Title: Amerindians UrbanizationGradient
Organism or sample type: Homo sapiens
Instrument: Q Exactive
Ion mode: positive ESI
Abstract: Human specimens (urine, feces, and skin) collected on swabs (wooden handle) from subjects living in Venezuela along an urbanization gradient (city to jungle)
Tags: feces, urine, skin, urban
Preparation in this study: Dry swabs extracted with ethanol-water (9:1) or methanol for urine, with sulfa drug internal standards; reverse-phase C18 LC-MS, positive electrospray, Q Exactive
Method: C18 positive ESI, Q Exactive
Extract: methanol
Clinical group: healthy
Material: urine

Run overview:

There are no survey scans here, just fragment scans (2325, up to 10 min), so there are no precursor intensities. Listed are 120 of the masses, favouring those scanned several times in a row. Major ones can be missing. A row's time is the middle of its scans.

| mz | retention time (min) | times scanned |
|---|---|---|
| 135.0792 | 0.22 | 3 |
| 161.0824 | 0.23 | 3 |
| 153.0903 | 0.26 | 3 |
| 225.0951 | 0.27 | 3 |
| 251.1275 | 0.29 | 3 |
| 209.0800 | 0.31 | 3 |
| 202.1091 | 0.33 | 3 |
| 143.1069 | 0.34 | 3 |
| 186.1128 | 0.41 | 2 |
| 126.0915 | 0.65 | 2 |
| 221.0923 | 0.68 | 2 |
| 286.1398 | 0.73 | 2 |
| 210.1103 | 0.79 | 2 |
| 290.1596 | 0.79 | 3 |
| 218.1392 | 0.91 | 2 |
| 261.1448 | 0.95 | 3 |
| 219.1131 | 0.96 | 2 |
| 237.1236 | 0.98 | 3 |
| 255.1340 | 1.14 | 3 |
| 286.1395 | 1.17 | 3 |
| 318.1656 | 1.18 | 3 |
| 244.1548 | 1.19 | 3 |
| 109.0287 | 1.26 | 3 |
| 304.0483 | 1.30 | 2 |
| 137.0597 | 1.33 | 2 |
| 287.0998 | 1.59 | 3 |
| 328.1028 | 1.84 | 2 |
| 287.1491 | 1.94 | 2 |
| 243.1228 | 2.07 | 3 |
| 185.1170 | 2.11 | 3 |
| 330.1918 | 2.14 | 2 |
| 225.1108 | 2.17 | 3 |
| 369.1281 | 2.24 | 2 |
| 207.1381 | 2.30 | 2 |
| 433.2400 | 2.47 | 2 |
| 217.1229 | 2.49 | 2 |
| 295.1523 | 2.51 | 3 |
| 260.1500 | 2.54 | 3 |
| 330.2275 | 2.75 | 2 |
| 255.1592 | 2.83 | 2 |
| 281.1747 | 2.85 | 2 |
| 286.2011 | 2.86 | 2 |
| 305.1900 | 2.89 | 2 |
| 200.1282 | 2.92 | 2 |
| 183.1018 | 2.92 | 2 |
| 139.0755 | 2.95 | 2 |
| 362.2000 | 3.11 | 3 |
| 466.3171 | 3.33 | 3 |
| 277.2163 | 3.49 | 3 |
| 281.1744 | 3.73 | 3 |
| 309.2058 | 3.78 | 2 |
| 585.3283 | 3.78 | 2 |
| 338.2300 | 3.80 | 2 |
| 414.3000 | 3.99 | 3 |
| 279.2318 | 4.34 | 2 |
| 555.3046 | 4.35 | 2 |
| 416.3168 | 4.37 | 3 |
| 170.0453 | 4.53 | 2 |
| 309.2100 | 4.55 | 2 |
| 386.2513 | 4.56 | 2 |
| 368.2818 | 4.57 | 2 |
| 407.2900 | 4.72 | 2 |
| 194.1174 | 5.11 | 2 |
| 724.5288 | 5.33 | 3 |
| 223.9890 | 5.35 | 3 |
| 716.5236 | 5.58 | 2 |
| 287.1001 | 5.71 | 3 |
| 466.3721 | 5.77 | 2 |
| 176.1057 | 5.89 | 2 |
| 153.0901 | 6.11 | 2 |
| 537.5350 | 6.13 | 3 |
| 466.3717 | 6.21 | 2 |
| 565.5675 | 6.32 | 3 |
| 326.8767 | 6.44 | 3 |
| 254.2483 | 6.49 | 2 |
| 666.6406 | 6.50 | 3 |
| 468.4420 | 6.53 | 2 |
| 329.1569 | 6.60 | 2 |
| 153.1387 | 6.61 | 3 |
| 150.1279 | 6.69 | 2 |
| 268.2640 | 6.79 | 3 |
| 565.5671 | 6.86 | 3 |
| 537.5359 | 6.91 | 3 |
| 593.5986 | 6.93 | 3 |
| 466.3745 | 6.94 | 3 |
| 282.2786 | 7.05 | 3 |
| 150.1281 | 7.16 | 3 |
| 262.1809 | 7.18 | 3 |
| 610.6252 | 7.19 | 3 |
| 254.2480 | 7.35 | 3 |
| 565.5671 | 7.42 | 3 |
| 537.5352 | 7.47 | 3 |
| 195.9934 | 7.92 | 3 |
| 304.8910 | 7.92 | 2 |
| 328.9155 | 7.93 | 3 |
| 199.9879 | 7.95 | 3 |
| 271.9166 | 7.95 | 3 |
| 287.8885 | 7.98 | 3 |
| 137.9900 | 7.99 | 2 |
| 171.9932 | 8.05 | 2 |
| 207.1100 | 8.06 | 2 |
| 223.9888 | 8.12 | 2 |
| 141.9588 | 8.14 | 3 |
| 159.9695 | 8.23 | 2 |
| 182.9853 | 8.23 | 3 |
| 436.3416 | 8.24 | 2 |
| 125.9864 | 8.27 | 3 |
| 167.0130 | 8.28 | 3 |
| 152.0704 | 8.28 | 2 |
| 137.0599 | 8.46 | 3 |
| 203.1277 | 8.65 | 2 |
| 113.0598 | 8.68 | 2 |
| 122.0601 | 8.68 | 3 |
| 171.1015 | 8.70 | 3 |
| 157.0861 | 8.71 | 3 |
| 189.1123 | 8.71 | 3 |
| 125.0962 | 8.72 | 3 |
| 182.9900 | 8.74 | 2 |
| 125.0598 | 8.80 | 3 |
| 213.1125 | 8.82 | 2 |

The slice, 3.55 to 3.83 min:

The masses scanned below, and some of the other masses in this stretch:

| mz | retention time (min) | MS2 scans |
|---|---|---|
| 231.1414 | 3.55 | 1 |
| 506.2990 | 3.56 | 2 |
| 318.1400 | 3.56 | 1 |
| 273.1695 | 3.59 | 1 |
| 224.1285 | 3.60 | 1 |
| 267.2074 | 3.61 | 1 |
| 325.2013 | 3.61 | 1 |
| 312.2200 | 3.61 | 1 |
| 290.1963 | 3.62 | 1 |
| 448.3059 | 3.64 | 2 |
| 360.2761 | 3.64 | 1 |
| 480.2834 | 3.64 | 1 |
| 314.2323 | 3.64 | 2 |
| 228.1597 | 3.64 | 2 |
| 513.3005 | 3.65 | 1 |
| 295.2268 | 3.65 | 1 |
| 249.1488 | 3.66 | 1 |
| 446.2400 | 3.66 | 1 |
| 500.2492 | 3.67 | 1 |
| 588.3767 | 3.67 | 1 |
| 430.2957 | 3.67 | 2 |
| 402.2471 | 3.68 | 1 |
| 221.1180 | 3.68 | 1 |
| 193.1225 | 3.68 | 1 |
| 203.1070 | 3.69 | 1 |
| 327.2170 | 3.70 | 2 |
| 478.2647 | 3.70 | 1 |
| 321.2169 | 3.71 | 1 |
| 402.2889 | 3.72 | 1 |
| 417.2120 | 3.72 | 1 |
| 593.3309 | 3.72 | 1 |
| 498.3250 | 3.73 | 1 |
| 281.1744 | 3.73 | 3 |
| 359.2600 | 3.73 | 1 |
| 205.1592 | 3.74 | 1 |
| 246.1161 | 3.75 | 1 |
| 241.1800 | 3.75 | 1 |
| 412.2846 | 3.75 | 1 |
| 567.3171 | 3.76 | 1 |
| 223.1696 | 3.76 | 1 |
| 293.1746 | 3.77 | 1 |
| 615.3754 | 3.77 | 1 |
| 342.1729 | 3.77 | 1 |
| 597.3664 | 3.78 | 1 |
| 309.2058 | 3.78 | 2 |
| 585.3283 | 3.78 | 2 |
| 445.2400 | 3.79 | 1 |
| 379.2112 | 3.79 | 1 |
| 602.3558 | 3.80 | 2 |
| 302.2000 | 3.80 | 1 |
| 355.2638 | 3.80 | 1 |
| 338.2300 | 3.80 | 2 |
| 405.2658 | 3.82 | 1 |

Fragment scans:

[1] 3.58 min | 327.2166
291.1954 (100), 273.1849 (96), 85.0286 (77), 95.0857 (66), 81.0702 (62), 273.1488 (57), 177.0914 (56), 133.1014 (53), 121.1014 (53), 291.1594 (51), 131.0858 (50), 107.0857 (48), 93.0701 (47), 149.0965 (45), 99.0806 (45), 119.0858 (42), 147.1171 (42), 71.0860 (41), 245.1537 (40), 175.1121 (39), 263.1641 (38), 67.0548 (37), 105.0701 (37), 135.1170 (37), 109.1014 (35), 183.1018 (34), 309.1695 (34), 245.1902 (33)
The ion is C18H31O5+.
Peak formulas, by exact mass:
67.0548 C5H7+
71.0860 C5H11+
81.0702 C6H9+
85.0286 C4H5O2+
93.0701 C7H9+
95.0857 C7H11+
99.0806 C6H11O+
105.0701 C8H9+
107.0857 C8H11+
109.1014 C8H13+
119.0858 C9H11+
121.1014 C9H13+
131.0858 C10H11+
133.1014 C10H13+
135.1170 C10H15+
147.1171 C11H15+
149.0965 C10H13O+
175.1121 C12H15O+
177.0914 C11H13O2+
183.1018 C10H15O3+
245.1537 C16H21O2+
245.1902 C17H25O+
263.1641 C16H23O3+
273.1849 C18H25O2+
291.1954 C18H27O3+

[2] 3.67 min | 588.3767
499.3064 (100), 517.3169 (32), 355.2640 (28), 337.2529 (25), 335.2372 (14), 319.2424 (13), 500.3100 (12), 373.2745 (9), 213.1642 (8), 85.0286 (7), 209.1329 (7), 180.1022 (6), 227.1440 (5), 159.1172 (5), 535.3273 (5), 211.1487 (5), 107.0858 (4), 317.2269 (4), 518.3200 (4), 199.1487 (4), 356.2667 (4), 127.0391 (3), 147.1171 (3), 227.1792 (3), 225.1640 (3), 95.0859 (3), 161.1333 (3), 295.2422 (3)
[M+NH4]+ of C30H50O10; best candidate, uncertain: CC(CCC(=O)OCC(=O)C(O)C(O)C(O)CO)C1CCC2C3C(O)CC4CC(O)CCC4(C)C3CC(O)C12C.
Chance of each structure for C30H50O10 [M+NH4]+:
CC(CCC(=O)OCC(=O)C(O)C(O)C(O)CO)C1CCC2C3C(O)CC4CC(O)CCC4(C)C3CC(O)C12C 0.53
beta-galactosyl-cholate, CC(CCC(=O)OC1OC(CO)C(O)C(O)C1O)C1CCC2C3C(O)CC4CC(O)CCC4(C)C3CC(O)C12C 0.04
none of these 0.43
Peak formulas, by exact mass:
85.0286 C4H5O2+
107.0858 C8H11+
159.1172 C12H15+
180.1022 C10H14NO2+
209.1329 C16H17+
211.1487 C16H19+
213.1642 C16H21+
227.1440 C16H19O+
317.2269 C24H29+
319.2424 C24H31+
499.3064 C30H43O6+
517.3169 C30H45O7+
535.3273 C30H47O8+

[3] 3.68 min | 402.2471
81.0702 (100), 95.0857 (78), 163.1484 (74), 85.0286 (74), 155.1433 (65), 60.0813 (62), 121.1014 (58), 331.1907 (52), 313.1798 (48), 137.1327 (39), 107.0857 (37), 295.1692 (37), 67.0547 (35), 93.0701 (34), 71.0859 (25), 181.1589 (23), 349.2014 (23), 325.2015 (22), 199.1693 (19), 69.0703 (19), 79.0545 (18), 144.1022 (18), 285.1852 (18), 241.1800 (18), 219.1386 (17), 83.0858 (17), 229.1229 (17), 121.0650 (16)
Tentative composition C20H36NO7+. Another ion of the same compound would help confirm this.
Peak formulas, by exact mass:
60.0813 C3H10N+
67.0547 C5H7+
69.0703 C5H9+
71.0859 C5H11+
79.0545 C6H7+
81.0702 C6H9+
83.0858 C6H11+
85.0286 C4H5O2+
93.0701 C7H9+
95.0857 C7H11+
107.0857 C8H11+
121.0650 C8H9O+
121.1014 C9H13+
137.1327 C10H17+
144.1022 C7H14NO2+
155.1433 C10H19O+
163.1484 C12H19+
181.1589 C12H21O+
199.1693 C12H23O2+
219.1386 C14H19O2+
241.1800 C14H25O3+
285.1852 C19H25O2+
313.1798 C20H25O3+
325.2015 C18H29O5+
331.1907 C20H27O4+
349.2014 C20H29O5+

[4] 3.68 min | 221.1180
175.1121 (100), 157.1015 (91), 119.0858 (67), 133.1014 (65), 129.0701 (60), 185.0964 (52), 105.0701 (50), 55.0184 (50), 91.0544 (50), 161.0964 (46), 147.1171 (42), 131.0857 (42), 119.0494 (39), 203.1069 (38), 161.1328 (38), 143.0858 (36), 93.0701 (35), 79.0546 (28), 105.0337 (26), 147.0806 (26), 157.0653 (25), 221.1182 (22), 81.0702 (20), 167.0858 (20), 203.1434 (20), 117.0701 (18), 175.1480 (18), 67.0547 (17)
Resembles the [M+H-2H2O]+ spectrum of a known compound (C=C1C(=O)OC2C1CCC(C)C(CCC(=O)O)C2(C)O, m/z 247.1329); the precursor differs by -C2H2. Ion formula C13H17O3+. The scaffold is a hypothesis.
Peak formulas, by exact mass:
55.0184 C3H3O+
67.0547 C5H7+
79.0546 C6H7+
81.0702 C6H9+
91.0544 C7H7+
93.0701 C7H9+
105.0701 C8H9+
117.0701 C9H9+
119.0494 C8H7O+
119.0858 C9H11+
129.0701 C10H9+
131.0857 C10H11+
133.1014 C10H13+
143.0858 C11H11+
147.0806 C10H11O+
147.1171 C11H15+
157.1015 C12H13+
161.0964 C11H13O+
167.0858 C13H11+
175.1121 C12H15O+
185.0964 C13H13O+
203.1069 C13H15O2+
221.1182 C13H17O3+ precursor

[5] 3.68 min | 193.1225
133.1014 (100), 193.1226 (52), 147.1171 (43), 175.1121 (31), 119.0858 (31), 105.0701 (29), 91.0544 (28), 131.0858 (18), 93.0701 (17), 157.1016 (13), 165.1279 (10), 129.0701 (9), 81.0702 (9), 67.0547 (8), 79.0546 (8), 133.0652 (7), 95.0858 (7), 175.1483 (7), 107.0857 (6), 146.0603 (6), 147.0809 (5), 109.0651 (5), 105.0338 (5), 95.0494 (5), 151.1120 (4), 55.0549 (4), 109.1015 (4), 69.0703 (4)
The ion is C12H17O2+.
Peak formulas, by exact mass:
55.0549 C4H7+
67.0547 C5H7+
79.0546 C6H7+
81.0702 C6H9+
91.0544 C7H7+
93.0701 C7H9+
95.0494 C6H7O+
95.0858 C7H11+
105.0338 C7H5O+
105.0701 C8H9+
107.0857 C8H11+
109.0651 C7H9O+
109.1015 C8H13+
119.0858 C9H11+
129.0701 C10H9+
131.0858 C10H11+
133.0652 C9H9O+
133.1014 C10H13+
147.0809 C10H11O+
147.1171 C11H15+
151.1120 C10H15O+
157.1016 C12H13+
165.1279 C11H17O+
175.1121 C12H15O+
193.1226 C12H17O2+ precursor

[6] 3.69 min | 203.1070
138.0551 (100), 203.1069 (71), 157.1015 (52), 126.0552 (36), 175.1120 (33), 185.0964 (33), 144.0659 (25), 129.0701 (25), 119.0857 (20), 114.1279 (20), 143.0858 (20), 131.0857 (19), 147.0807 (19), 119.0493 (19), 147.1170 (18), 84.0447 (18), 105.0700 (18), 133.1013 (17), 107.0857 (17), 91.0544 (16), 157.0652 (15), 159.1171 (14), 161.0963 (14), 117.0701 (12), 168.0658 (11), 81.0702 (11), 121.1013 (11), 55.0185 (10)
The ion is C13H15O2+.
Peak formulas, by exact mass:
55.0185 C3H3O+
81.0702 C6H9+
91.0544 C7H7+
105.0700 C8H9+
107.0857 C8H11+
117.0701 C9H9+
119.0493 C8H7O+
119.0857 C9H11+
121.1013 C9H13+
129.0701 C10H9+
131.0857 C10H11+
133.1013 C10H13+
143.0858 C11H11+
147.0807 C10H11O+
147.1170 C11H15+
157.0652 C11H9O+
157.1015 C12H13+
159.1171 C12H15+
161.0963 C11H13O+
175.1120 C12H15O+
185.0964 C13H13O+
203.1069 C13H15O2+ precursor

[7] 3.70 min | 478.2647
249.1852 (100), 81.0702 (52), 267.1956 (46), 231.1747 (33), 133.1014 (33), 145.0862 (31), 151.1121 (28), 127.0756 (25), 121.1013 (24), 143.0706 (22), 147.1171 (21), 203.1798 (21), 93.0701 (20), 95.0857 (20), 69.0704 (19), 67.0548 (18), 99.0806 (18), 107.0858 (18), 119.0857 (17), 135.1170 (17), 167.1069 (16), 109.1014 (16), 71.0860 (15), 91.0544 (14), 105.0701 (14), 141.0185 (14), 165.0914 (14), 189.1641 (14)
C22H40NO10+; most likely C22H36O10 as [M+NH4]+. No structure assigned.
Peak formulas, by exact mass:
67.0548 C5H7+
69.0704 C5H9+
71.0860 C5H11+
81.0702 C6H9+
91.0544 C7H7+
93.0701 C7H9+
95.0857 C7H11+
99.0806 C6H11O+
105.0701 C8H9+
107.0858 C8H11+
109.1014 C8H13+
119.0857 C9H11+
121.1013 C9H13+
127.0756 C7H11O2+
133.1014 C10H13+
135.1170 C10H15+
141.0185 C6H5O4+
143.0706 C7H11O3+
145.0862 C7H13O3+
147.1171 C11H15+
151.1121 C10H15O+
165.0914 C10H13O2+
167.1069 C10H15O2+
189.1641 C14H21+
203.1798 C15H23+
231.1747 C16H23O+
249.1852 C16H25O2+
267.1956 C16H27O3+

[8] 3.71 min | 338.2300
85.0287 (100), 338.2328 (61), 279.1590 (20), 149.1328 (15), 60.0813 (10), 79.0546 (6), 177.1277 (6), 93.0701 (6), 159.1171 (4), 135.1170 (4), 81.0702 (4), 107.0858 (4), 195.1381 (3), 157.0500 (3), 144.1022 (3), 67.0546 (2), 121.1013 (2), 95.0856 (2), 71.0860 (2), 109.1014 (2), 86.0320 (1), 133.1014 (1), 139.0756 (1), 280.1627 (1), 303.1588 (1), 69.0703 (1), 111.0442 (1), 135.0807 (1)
The ion is C19H32NO4+. Likely class: Fatty Acyls.
Peak formulas, by exact mass:
60.0813 C3H10N+
79.0546 C6H7+
85.0287 C4H5O2+
93.0701 C7H9+
149.1328 C11H17+
159.1171 C12H15+
177.1277 C12H17O+
279.1590 C16H23O4+
338.2328 C19H32NO4+ precursor

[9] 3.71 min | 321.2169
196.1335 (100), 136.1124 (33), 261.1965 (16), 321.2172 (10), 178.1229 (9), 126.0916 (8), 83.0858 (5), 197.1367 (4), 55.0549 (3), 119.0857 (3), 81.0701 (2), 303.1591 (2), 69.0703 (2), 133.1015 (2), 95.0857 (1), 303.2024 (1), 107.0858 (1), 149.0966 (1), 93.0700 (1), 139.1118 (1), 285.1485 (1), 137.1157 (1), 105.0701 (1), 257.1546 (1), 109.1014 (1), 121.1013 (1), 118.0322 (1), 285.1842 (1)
Tentative composition C18H29N2O3+.
Peak formulas, by exact mass:
83.0858 C6H11+
126.0916 C7H12NO+
136.1124 C9H14N+
178.1229 C11H16NO+
196.1335 C11H18NO2+
261.1965 C16H25N2O+
321.2172 C18H29N2O3+ precursor

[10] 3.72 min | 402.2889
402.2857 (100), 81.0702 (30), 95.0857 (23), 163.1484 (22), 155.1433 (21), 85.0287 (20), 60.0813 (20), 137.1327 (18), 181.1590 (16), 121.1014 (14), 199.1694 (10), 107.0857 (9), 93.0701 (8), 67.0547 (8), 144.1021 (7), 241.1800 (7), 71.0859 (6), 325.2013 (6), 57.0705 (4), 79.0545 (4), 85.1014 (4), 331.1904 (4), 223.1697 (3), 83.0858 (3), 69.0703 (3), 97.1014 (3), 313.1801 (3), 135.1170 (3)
Small ions: 163.1484 C12H19+, 137.1327 C10H17+, 135.1170 C10H15+, 121.1014 C9H13+, 107.0857 C8H11+, 97.1014 C7H13+, 95.0857 C7H11+, 93.0701 C7H9+, 85.1014 C6H13+, 85.0287 C4H5O2+, 83.0858 C6H11+, 81.0702 C6H9+, 79.0545 C6H7+, 71.0859 C5H11+, 69.0703 C5H9+, 67.0547 C5H7+, 60.0813 C3H10N+, 57.0705 C4H9+. Commonly read as 85.0287 (the acylcarnitine marker), though other structures fit.

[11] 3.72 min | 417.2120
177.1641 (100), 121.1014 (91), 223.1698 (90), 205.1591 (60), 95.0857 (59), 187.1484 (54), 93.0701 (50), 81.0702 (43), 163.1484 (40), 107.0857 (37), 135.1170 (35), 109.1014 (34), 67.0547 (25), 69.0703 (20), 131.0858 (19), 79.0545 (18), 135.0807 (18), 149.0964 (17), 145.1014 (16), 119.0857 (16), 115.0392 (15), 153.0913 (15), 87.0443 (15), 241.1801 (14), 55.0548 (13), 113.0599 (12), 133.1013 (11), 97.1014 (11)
Tentative composition C20H33O9+.
Peak formulas, by exact mass:
55.0548 C4H7+
67.0547 C5H7+
69.0703 C5H9+
79.0545 C6H7+
81.0702 C6H9+
87.0443 C4H7O2+
93.0701 C7H9+
95.0857 C7H11+
97.1014 C7H13+
107.0857 C8H11+
109.1014 C8H13+
113.0599 C6H9O2+
115.0392 C5H7O3+
119.0857 C9H11+
121.1014 C9H13+
131.0858 C10H11+
133.1013 C10H13+
135.0807 C9H11O+
135.1170 C10H15+
145.1014 C11H13+
149.0964 C10H13O+
153.0913 C9H13O2+
163.1484 C12H19+
177.1641 C13H21+
187.1484 C14H19+
205.1591 C14H21O+
223.1698 C14H23O2+
241.1801 C14H25O3+

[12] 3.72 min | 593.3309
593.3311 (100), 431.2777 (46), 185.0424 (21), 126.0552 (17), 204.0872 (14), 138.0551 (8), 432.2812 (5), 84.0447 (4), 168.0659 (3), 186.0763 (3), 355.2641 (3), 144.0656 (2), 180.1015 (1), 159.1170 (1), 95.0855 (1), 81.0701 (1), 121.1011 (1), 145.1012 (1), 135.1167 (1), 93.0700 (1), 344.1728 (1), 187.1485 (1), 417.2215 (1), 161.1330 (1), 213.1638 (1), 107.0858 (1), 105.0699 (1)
Appears at about the same time as scan 2, and together they fit one molecule, C30H50O10, as [M+NH4]+ there and [M+Na]+ here. The ion is then C30H50NaO10+.
Chance of each structure for C30H50O10 [M+Na]+:
beta-galactosyl-cholate, CC(CCC(=O)OC1OC(CO)C(O)C(O)C1O)C1CCC2C3C(O)CC4CC(O)CCC4(C)C3CC(O)C12C 0.16
none of these 0.84
Peak formulas, by exact mass:
185.0424 C6H10NaO5+
355.2641 C24H35O2+
431.2777 C24H40NaO5+
593.3311 C30H50NaO10+ precursor

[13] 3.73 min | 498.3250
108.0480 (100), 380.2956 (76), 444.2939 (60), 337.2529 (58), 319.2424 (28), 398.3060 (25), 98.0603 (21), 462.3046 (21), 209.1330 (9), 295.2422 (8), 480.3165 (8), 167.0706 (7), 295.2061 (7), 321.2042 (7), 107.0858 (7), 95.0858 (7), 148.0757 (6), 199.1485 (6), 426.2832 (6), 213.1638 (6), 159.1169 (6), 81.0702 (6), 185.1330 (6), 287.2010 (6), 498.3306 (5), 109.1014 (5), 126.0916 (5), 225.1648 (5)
[M+H]+ of C27H47NO5S; best candidate, uncertain: CC(CCC(=O)NCCS(C)=O)C1CCC2C3C(O)CC4CC(O)CCC4(C)C3CC(O)C12C. Likely class: Steroids and steroid derivatives.
Chance of each structure for C27H47NO5S [M+H]+:
CC(CCC(=O)NCCS(C)=O)C1CCC2C3C(O)CC4CC(O)CCC4(C)C3CC(O)C12C 0.57
none of these 0.43
Peak formulas, by exact mass:
81.0702 C6H9+
95.0858 C7H11+
98.0603 C5H8NO+
107.0858 C8H11+
108.0480 C3H10NOS+
109.1014 C8H13+
126.0916 C7H12NO+
148.0757 C9H10NO+
159.1169 C12H15+
167.0706 C9H11O3+
185.1330 C14H17+
199.1485 C15H19+
209.1330 C16H17+
213.1638 C16H21+
225.1648 C17H21+
287.2010 C19H27O2+
319.2424 C24H31+
337.2529 C24H33O+
380.2956 C26H38NO+
398.3060 C26H40NO2+
426.2832 C27H40NOS+
444.2939 C27H42NO2S+
462.3046 C27H44NO3S+
480.3165 C27H46NO4S+
498.3306 C27H48NO5S+ precursor

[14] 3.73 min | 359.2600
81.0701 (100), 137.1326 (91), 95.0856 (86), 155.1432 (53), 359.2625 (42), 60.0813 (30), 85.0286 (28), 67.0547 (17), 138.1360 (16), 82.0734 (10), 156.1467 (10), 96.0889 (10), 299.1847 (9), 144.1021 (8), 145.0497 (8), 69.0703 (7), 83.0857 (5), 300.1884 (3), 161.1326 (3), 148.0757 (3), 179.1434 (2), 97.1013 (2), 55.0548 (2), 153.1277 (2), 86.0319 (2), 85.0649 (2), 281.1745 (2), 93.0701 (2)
Small ions: 137.1326 C10H17+, 95.0856 C7H11+, 85.0286 C4H5O2+, 81.0701 C6H9+, 69.0703 C5H9+, 67.0547 C5H7+, 60.0813 C3H10N+. Commonly read as 85.0286 (the acylcarnitine marker), though other structures fit.

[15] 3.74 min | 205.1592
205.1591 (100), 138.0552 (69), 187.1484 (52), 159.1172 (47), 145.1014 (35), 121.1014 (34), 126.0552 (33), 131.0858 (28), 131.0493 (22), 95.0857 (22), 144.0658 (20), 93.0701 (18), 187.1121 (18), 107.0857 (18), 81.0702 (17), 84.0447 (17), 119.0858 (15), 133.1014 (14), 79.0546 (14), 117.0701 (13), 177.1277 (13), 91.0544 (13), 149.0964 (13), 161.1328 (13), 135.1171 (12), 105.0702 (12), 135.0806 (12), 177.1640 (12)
The ion is C14H21O+.
Peak formulas, by exact mass:
79.0546 C6H7+
81.0702 C6H9+
91.0544 C7H7+
93.0701 C7H9+
95.0857 C7H11+
105.0702 C8H9+
107.0857 C8H11+
117.0701 C9H9+
119.0858 C9H11+
121.1014 C9H13+
131.0858 C10H11+
133.1014 C10H13+
135.0806 C9H11O+
135.1171 C10H15+
145.1014 C11H13+
149.0964 C10H13O+
159.1172 C12H15+
161.1328 C12H17+
177.1277 C12H17O+
177.1640 C13H21+
187.1484 C14H19+
205.1591 C14H21O+ precursor

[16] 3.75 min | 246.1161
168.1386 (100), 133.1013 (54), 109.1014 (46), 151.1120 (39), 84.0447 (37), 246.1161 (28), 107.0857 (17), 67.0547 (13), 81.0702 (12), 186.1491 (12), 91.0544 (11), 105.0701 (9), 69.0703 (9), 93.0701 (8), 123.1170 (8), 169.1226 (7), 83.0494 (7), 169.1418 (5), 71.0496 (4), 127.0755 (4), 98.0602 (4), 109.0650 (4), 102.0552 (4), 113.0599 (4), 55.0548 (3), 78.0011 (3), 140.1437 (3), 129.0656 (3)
Formula candidates: C11H20NO3S+, score 0.79. The first would be C11H19NO3S as [M+H]+. Assuming C11H20NO3S+: assigned ions: 186.1491 C10H20NO2+, 169.1226 C10H17O2+, 168.1386 C10H18NO+, 151.1120 C10H15O+, 133.1013 C10H13+, 127.0755 C7H11O2+, 123.1170 C9H15+, 109.1014 C8H13+, 107.0857 C8H11+, 105.0701 C8H9+, 93.0701 C7H9+, 91.0544 C7H7+, 84.0447 C4H6NO+, 83.0494 C5H7O+, 81.0702 C6H9+, 71.0496 C4H7O+, 69.0703 C5H9+, 67.0547 C5H7+.

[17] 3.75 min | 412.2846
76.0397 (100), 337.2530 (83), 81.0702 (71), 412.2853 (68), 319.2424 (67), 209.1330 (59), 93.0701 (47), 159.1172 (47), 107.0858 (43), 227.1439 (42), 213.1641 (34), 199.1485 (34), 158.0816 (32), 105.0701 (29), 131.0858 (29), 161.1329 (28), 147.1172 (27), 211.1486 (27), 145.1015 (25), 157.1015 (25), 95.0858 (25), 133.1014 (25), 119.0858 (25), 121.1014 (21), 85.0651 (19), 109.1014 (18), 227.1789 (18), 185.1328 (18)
C26H38NO3+; most likely C26H41NO5 as [M+H-2H2O]+. No structure assigned.
Peak formulas, by exact mass:
76.0397 C2H6NO2+
81.0702 C6H9+
85.0651 C5H9O+
93.0701 C7H9+
95.0858 C7H11+
105.0701 C8H9+
107.0858 C8H11+
109.1014 C8H13+
119.0858 C9H11+
121.1014 C9H13+
131.0858 C10H11+
133.1014 C10H13+
145.1015 C11H13+
147.1172 C11H15+
157.1015 C12H13+
158.0816 C7H12NO3+
159.1172 C12H15+
161.1329 C12H17+
185.1328 C14H17+
199.1485 C15H19+
209.1330 C16H17+
211.1486 C16H19+
213.1641 C16H21+
227.1439 C16H19O+
227.1789 C17H23+
319.2424 C24H31+
337.2530 C24H33O+
412.2853 C26H38NO3+ precursor

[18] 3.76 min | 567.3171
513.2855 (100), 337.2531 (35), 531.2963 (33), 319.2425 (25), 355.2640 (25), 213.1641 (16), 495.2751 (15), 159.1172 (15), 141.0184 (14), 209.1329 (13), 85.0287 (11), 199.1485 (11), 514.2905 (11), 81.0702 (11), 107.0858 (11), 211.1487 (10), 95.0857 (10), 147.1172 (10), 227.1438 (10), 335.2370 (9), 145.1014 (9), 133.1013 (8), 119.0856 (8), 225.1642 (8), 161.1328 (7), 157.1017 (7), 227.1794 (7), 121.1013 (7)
C30H47O10+; most likely C30H46O10 as [M+H]+. No structure assigned.
Peak formulas, by exact mass:
81.0702 C6H9+
85.0287 C4H5O2+
95.0857 C7H11+
107.0858 C8H11+
119.0856 C9H11+
121.1013 C9H13+
133.1013 C10H13+
141.0184 C6H5O4+
145.1014 C11H13+
147.1172 C11H15+
157.1017 C12H13+
159.1172 C12H15+
161.1328 C12H17+
199.1485 C15H19+
209.1329 C16H17+
211.1487 C16H19+
213.1641 C16H21+
225.1642 C17H21+
227.1438 C16H19O+
227.1794 C17H23+
337.2531 C24H33O+
355.2640 C24H35O2+
495.2751 C30H39O6+
513.2855 C30H41O7+
531.2963 C30H43O8+

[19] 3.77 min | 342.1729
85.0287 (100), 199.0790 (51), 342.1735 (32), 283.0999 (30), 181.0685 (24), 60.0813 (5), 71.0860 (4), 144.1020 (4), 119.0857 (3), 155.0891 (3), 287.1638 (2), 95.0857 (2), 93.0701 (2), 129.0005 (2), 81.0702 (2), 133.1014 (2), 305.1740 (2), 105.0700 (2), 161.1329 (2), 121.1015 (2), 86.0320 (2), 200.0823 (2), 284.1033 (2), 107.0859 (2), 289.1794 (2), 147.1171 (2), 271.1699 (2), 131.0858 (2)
Formula candidates: C17H28NO4S+, score 0.48. Precursor loses C3H9N to 283.0999. Small ions: 85.0287 C4H5O2+. Commonly read as 85.0287 (the acylcarnitine marker), though other structures fit.

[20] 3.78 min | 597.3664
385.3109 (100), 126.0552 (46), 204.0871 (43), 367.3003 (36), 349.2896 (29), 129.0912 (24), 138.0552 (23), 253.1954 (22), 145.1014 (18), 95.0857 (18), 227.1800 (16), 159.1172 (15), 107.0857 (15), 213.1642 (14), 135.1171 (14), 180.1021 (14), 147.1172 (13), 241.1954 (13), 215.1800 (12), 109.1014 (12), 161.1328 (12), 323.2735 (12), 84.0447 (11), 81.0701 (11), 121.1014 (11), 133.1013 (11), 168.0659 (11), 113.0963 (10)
Tentative composition C32H53O10+. Likely class: Steroids and steroid derivatives.
Peak formulas, by exact mass:
81.0701 C6H9+
95.0857 C7H11+
107.0857 C8H11+
109.1014 C8H13+
113.0963 C7H13O+
121.1014 C9H13+
129.0912 C7H13O2+
133.1013 C10H13+
135.1171 C10H15+
145.1014 C11H13+
147.1172 C11H15+
159.1172 C12H15+
161.1328 C12H17+
213.1642 C16H21+
215.1800 C16H23+
227.1800 C17H23+
241.1954 C18H25+
253.1954 C19H25+
323.2735 C24H35+
367.3003 C26H39O+
385.3109 C26H41O2+

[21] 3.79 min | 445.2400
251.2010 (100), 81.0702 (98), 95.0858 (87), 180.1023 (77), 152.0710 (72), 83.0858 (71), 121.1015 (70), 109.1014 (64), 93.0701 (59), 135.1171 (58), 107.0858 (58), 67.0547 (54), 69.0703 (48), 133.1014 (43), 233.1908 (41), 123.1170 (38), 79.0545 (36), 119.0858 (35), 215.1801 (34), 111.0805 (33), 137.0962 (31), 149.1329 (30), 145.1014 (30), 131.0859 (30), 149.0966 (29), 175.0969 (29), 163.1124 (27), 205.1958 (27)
Tentative composition C20H38NaO9+. Another ion of the same compound would help confirm this.
Peak formulas, by exact mass:
67.0547 C5H7+
69.0703 C5H9+
79.0545 C6H7+
81.0702 C6H9+
83.0858 C6H11+
93.0701 C7H9+
95.0858 C7H11+
107.0858 C8H11+
109.1014 C8H13+
111.0805 C7H11O+
119.0858 C9H11+
121.1015 C9H13+
123.1170 C9H15+
131.0859 C10H11+
133.1014 C10H13+
135.1171 C10H15+
137.0962 C9H13O+
145.1014 C11H13+
149.0966 C10H13O+
149.1329 C11H17+
163.1124 C11H15O+
175.0969 C8H15O4+
205.1958 C15H25+
215.1801 C16H23+
233.1908 C16H25O+
251.2010 C16H27O2+

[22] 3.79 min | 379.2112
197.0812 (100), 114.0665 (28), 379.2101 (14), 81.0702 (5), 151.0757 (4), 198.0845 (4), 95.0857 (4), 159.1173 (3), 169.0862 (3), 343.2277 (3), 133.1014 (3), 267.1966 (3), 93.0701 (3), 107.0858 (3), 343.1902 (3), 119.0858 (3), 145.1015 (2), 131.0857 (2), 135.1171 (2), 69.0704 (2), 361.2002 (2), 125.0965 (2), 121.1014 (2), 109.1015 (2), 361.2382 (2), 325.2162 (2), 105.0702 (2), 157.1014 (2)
[M+H]+ of C21H30O6; best candidate, uncertain: CCCCCCCCCC(=CC1=C(C)C(=O)C(OC)=C(OC)C1=O)C(=O)O. Likely class: Prenol lipids.
Chance of each structure for C21H30O6 [M+H]+:
CCCCCCCCCC(=CC1=C(C)C(=O)C(OC)=C(OC)C1=O)C(=O)O 0.56
none of these 0.44
Peak formulas, by exact mass:
81.0702 C6H9+
95.0857 C7H11+
151.0757 C9H11O2+
197.0812 C10H13O4+
379.2101 C21H31O6+ precursor

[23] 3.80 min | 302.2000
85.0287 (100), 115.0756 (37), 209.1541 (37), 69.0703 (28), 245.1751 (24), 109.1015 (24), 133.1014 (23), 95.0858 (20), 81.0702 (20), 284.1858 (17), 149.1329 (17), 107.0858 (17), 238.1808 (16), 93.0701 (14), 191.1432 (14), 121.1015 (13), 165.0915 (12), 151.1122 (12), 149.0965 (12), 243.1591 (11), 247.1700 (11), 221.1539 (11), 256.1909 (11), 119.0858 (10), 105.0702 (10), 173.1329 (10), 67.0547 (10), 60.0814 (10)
Formula candidates: C14H29N3O2P+, score 0.52. The first would be C14H28N3O2P as [M+H]+. Small ions: 151.1122 C10H15O+, 149.1329 C11H17+, 121.1015 C9H13+, 109.1015 C8H13+, 107.0858 C8H11+, 95.0858 C7H11+, 93.0701 C7H9+, 85.0287 C4H5O2+, 81.0702 C6H9+, 69.0703 C5H9+, 67.0547 C5H7+, 60.0814 C3H10N+. Commonly read as 85.0287 (the acylcarnitine marker), though other structures fit.

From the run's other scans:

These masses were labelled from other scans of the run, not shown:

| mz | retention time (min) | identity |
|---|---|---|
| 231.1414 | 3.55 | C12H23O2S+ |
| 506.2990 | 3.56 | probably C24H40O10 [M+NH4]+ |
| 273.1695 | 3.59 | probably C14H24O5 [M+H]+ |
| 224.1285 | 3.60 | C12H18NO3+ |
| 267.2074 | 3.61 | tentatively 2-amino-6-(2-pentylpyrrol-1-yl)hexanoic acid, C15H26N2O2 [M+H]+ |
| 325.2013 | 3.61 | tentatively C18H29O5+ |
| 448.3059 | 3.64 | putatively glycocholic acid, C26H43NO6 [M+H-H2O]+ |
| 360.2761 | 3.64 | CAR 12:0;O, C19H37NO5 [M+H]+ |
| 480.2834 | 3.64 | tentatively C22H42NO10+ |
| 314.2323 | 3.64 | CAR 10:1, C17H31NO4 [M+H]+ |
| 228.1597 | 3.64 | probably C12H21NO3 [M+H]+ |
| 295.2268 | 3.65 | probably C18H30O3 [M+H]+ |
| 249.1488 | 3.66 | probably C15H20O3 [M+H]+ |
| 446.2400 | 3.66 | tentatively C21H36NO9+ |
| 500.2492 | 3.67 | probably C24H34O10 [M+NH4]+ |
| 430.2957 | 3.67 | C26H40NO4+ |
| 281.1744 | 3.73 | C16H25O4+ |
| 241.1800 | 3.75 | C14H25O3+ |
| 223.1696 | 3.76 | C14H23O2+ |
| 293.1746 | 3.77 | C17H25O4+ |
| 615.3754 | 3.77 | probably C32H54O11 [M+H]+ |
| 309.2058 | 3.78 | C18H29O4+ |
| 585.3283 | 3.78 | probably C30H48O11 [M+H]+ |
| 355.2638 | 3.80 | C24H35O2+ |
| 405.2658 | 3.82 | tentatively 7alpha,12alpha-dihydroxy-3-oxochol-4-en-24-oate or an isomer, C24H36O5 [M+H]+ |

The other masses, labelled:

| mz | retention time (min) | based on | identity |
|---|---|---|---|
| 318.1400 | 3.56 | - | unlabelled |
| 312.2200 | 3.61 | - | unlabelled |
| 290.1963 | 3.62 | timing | probably [M+NH4]+ of the molecule that gives 273.1695 (C14H24O5) |
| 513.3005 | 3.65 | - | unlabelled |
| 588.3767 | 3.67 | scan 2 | tentatively CC(CCC(=O)OCC(=O)C(O)C(O)C(O)CO)C1CCC2C3C(O)CC4CC(O)CCC4(C)C3CC(O)C12C, C30H50O10 [M+NH4]+ |
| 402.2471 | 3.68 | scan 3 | tentatively C20H36NO7+ |
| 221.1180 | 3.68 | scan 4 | C13H17O3+ |
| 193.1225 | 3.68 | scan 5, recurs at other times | C12H17O2+ (perhaps background, or a peak's tail) |
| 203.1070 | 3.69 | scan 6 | C13H15O2+ |
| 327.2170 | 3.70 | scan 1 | C18H31O5+ |
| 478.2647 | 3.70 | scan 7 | probably C22H36O10 [M+NH4]+ |
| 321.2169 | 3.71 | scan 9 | tentatively C18H29N2O3+ |
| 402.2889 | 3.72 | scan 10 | unlabelled |
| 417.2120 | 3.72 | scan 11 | tentatively C20H33O9+ |
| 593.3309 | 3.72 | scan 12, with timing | probably [M+Na]+ of the molecule that gives 588.3767 (C30H50O10) |
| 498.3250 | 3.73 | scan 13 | tentatively CC(CCC(=O)NCCS(C)=O)C1CCC2C3C(O)CC4CC(O)CCC4(C)C3CC(O)C12C, C27H47NO5S [M+H]+ |
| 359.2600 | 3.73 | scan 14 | unlabelled |
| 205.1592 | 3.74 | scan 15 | C14H21O+ |
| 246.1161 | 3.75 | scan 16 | unlabelled |
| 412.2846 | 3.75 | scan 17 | probably C26H41NO5 [M+H-2H2O]+ |
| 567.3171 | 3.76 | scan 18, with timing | probably [M+H-H2O]+ of the molecule that gives 585.3283 (C30H48O11) |
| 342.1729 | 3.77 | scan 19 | unlabelled |
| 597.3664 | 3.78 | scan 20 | tentatively C32H53O10+ |
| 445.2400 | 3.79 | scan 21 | tentatively C20H38NaO9+ |
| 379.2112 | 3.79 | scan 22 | tentatively CCCCCCCCCC(=CC1=C(C)C(=O)C(OC)=C(OC)C1=O)C(=O)O, C21H30O6 [M+H]+ |
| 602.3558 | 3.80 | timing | probably [M+NH4]+ of the molecule that gives 585.3283 (C30H48O11) |
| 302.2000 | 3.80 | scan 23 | unlabelled |
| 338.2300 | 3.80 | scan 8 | C19H32NO4+ |

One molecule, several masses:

- At 3.59 min, 2 masses probably come from one molecule, C14H24O5: 273.1695 [M+H]+ and 290.1963 [M+NH4]+.
- At 3.67 min, 2 masses probably come from one molecule, tentatively CC(CCC(=O)OCC(=O)C(O)C(O)C(O)CO)C1CCC2C3C(O)CC4CC(O)CCC4(C)C3CC(O)C12C (C30H50O10): 588.3767 [M+NH4]+ and 593.3309 [M+Na]+.
- At 3.78 min, 3 masses probably come from one molecule, C30H48O11: 585.3283 [M+H]+, 602.3558 [M+NH4]+ and 567.3171 [M+H-H2O]+.